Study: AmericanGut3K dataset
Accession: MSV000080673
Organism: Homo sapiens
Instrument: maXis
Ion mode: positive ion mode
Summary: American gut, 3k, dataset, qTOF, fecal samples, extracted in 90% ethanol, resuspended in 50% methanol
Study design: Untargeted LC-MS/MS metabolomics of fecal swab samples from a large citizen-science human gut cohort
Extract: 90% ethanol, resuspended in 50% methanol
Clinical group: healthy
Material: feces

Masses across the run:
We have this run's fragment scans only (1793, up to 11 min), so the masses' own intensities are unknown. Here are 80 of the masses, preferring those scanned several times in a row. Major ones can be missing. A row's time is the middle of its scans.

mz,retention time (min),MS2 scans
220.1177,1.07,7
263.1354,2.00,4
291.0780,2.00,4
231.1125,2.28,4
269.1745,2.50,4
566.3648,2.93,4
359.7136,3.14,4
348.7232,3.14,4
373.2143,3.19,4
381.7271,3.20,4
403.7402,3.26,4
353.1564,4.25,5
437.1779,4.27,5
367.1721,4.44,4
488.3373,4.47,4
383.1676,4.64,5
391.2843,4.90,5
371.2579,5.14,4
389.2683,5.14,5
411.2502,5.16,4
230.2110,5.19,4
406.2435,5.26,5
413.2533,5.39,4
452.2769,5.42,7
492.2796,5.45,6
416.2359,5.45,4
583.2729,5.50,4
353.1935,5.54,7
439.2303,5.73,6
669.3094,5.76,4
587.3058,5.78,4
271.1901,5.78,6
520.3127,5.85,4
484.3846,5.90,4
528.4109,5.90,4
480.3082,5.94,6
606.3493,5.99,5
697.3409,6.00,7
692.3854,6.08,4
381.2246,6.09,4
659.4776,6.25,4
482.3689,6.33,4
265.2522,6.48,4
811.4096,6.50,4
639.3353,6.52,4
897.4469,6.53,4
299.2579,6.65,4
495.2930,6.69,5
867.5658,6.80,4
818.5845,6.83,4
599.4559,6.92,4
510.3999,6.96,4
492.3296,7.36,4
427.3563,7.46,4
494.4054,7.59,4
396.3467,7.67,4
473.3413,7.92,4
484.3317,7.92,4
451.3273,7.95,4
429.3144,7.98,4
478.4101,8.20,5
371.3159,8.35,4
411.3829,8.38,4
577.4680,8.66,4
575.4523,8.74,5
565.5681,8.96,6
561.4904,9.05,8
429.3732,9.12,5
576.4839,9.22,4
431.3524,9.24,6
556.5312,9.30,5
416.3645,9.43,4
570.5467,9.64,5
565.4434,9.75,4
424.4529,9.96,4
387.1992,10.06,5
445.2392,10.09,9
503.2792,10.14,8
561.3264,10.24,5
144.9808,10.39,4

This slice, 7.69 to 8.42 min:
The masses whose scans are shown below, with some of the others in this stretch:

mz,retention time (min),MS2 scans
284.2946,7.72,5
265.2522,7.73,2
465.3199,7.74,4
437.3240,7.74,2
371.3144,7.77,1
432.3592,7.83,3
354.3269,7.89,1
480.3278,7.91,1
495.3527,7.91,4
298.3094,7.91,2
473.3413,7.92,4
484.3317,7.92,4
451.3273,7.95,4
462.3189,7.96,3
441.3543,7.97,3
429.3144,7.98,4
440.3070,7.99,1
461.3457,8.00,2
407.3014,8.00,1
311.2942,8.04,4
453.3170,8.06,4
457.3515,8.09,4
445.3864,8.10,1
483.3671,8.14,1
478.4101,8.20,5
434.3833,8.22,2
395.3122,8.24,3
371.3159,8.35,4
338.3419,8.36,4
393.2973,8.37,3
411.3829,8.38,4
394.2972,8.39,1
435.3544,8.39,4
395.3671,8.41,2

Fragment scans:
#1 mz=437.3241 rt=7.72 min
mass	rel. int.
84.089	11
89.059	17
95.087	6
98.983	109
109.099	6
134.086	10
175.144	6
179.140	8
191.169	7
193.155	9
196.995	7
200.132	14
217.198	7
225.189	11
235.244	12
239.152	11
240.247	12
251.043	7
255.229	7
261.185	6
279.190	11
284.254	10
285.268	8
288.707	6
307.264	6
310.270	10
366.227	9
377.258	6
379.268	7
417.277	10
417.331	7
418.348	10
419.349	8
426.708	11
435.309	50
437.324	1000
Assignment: Best ion formula, uncertain: C24H46NaO5+. Another ion of the same compound would help confirm this.

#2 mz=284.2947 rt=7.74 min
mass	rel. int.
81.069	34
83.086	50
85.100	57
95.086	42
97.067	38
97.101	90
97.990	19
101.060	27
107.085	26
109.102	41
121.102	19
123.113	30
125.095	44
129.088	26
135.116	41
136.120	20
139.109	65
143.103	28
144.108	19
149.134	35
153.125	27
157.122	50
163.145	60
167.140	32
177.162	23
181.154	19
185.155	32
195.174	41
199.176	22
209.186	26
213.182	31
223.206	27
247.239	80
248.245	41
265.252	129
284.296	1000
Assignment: Best ion formula, uncertain: C18H38NO+.

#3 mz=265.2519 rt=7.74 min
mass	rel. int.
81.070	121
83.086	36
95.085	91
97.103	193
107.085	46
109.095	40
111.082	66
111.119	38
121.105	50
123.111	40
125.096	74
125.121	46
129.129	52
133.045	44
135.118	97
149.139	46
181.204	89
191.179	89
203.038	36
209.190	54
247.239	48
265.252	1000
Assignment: Likely formula C18H32O ([M+H]+, ion C18H33O+).

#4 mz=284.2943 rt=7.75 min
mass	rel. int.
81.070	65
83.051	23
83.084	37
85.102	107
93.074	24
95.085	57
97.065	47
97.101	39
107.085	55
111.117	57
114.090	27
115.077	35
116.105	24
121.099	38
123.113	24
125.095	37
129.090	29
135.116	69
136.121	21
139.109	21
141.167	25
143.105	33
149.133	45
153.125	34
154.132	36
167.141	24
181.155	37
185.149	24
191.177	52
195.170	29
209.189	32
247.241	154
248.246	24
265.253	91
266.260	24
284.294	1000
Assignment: Best ion formula, uncertain: C18H38NO+.

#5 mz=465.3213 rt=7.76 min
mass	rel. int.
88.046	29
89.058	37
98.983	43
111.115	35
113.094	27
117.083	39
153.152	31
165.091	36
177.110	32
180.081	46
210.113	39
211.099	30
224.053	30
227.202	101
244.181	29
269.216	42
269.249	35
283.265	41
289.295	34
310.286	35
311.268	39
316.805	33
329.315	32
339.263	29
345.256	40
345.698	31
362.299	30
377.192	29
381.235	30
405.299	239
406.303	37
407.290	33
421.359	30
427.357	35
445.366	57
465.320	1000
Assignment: Best ion formula, uncertain: C25H46NaO6+. This scan alone may not settle the call.

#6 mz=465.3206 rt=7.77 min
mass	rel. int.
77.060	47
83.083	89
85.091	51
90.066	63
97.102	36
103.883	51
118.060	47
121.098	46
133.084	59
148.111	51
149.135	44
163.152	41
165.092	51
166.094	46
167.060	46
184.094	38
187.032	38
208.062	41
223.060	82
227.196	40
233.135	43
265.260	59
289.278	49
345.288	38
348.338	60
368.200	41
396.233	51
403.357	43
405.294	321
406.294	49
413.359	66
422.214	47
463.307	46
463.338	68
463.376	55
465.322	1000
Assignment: Best ion formula, uncertain: C27H45O6+. This scan alone may not settle the call.

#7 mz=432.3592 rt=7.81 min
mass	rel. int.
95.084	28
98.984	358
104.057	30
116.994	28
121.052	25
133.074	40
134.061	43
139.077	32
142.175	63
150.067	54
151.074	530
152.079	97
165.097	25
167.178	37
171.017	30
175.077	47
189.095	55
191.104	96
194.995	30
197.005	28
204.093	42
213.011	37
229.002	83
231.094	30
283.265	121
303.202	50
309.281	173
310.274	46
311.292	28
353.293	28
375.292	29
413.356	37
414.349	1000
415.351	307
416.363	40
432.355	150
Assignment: Best ion formula, uncertain: C26H46N3O2+. This scan alone may not settle the call.
Peak formulas, by exact mass: m/z 134.061 C8H8NO+; m/z 151.074 C7H9N3O+•; m/z 310.274 C19H36NO2+ (C7H10N2 lost); m/z 414.349 C26H44N3O+ (H2O lost); m/z 432.355 C26H46N3O2+ precursor

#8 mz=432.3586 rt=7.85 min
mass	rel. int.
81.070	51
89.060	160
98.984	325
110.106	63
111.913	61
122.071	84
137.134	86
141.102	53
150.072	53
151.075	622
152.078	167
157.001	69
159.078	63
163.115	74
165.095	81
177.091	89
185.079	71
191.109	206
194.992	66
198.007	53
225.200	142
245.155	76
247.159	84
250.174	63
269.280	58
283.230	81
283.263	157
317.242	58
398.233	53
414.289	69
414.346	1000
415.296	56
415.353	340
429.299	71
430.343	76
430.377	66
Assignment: Best ion formula, uncertain: C26H46N3O2+.
Peak formulas, by exact mass: m/z 81.070 C6H9+; m/z 122.071 C6H8N3+; m/z 141.102 C7H13N2O+; m/z 151.075 C9H11O2+; m/z 177.091 C11H13O2+; m/z 283.263 C18H35O2+ (C8H11N3 lost); m/z 414.346 C26H44N3O+ (H2O lost); m/z 415.353 C26H45N3O+•

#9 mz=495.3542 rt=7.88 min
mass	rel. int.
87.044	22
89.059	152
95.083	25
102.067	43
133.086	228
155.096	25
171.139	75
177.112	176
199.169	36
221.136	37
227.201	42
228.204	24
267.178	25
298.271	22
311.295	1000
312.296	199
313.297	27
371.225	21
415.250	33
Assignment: Best ion formula, uncertain: C24H52N2O6P+. This scan alone may not settle the call.
Peak formulas, by exact mass: m/z 227.201 C14H27O2+; m/z 311.295 C20H39O2+ (C4H13N2O4P lost)

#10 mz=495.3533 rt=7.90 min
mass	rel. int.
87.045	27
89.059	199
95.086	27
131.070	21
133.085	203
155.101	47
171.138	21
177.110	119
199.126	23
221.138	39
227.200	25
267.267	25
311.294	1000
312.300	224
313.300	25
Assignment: Best ion formula, uncertain: C24H52N2O6P+. This scan alone may not settle the call.
Peak formulas, by exact mass: m/z 311.294 C20H39O2+ (C4H13N2O4P lost)

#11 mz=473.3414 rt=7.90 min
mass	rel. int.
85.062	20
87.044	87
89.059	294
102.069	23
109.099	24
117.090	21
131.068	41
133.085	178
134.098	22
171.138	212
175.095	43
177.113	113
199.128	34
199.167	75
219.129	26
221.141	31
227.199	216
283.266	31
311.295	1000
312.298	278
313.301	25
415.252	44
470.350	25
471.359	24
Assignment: Low-mass fragments fit 89.059 C4H9O2+, 87.044 C4H7O2+. Possible markers: 89.059 (polyethylene glycol unit). No confident formula. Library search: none.

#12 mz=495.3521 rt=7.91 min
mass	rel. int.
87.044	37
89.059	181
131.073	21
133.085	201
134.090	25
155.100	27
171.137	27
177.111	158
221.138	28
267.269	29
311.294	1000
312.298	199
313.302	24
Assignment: Best ion formula, uncertain: C24H52N2O6P+. This scan alone may not settle the call.
Peak formulas, by exact mass: m/z 311.294 C20H39O2+ (C4H13N2O4P lost)

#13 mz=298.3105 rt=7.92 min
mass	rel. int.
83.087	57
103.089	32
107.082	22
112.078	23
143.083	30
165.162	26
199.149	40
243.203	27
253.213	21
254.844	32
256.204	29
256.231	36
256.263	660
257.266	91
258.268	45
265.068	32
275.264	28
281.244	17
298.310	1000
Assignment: Tentatively N-ethylheptadecanamide, CCCCCCCCCCCCCCCCC(=O)NCC or a related isomer (C19H39NO, [M+H]+). Likely class: Fatty Acyls. This scan alone may not settle the call.
Peak formulas, by exact mass: m/z 256.263 C16H34NO+ (C3H6 lost); m/z 298.310 C19H40NO+ precursor

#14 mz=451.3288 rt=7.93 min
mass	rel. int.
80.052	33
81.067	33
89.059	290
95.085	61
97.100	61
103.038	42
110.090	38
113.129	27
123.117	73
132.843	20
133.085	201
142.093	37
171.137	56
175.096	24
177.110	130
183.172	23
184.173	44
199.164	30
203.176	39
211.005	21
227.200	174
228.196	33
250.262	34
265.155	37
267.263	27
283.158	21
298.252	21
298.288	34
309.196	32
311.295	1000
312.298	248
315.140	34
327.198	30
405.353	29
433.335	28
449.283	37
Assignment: Low-mass fragments fit 123.117 C9H15+, 95.085 C7H11+, 89.059 C4H9O2+. Possible markers: 89.059 (polyethylene glycol unit). Tentative formulas, best first: C23H47O8+, score 0.09. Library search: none.

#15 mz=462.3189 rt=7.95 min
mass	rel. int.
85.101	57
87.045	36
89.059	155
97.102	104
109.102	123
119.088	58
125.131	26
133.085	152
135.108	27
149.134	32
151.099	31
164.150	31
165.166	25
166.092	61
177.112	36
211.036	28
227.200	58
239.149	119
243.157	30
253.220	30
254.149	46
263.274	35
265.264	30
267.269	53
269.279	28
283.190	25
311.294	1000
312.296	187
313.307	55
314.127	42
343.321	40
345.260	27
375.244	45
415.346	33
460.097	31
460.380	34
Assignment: Best ion formula, uncertain: C27H44NO5+. This scan alone may not settle the call.
Peak formulas, by exact mass: m/z 85.101 C6H13+; m/z 109.102 C8H13+; m/z 227.200 C14H27O2+; m/z 267.269 C18H35O+ (C9H9NO4 lost); m/z 311.294 C20H39O2+ (C7H5NO3 lost)
Candidates for C27H40O5 [M+NH4]+, with the chance of each: CC1CCC2(OC1)OC1CC3C4CCC5CC(O)CCC5(C)C4C(=O)C(=O)C3(C)C1C2C (10%); CC1COC2(OC3CC4C5CCC6CC(O)CCC6(C)C5CC(=O)C4(C)C3C2C)C(=O)C1 (7%); Nummularogenin, CC1CCC2(OC1)OC1CC3C4CCC5CC(O)C(=O)CC5(C)C4CC(=O)C3(C)C1C2C (3%); not listed (80%)

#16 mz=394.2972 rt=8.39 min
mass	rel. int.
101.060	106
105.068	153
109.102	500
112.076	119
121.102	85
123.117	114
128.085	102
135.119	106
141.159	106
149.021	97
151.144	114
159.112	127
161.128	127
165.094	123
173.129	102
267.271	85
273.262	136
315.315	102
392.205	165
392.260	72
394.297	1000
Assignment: Low-mass fragments fit 123.117 C9H15+, 121.102 C9H13+, 112.076 C6H10NO+. No confident formula. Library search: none.

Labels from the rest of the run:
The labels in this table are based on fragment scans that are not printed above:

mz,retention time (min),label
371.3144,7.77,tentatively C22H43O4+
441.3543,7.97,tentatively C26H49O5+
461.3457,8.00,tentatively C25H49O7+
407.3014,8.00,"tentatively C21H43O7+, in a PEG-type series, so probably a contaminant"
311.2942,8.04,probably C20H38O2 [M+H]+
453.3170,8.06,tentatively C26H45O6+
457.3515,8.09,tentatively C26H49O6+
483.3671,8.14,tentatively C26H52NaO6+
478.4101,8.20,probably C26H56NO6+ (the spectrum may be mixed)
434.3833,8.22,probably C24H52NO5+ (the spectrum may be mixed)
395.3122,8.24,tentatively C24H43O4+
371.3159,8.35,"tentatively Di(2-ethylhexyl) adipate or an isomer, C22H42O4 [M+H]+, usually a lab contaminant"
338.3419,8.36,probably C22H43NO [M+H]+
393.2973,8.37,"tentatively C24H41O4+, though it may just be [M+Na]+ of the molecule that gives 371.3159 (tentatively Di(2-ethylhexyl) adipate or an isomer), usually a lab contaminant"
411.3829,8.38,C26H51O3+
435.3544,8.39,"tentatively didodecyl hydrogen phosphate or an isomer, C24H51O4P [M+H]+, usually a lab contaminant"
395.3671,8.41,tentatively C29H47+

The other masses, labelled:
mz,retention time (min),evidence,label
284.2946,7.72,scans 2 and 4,tentatively C18H38NO+
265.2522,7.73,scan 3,probably C18H32O [M+H]+
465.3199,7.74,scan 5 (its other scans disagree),tentatively C25H46NaO6+
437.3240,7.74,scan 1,tentatively C24H46NaO5+
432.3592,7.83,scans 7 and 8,tentatively C26H46N3O2+
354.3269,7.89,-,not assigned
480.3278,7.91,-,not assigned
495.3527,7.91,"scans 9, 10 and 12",tentatively C24H52N2O6P+
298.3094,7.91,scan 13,"tentatively N-ethylheptadecanamide or an isomer, C19H39NO [M+H]+, usually a lab contaminant"
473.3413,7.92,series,"likely a PEG-type polymer or detergent, in a series 44.026 Da apart in neutral mass"
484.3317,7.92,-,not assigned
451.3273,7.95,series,"likely a PEG-type polymer or detergent, in a series 44.026 Da apart in neutral mass"
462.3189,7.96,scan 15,tentatively C27H44NO5+
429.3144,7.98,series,"likely a PEG-type polymer or detergent, in a series 44.026 Da apart in neutral mass"
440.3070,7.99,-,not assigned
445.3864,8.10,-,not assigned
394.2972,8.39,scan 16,not assigned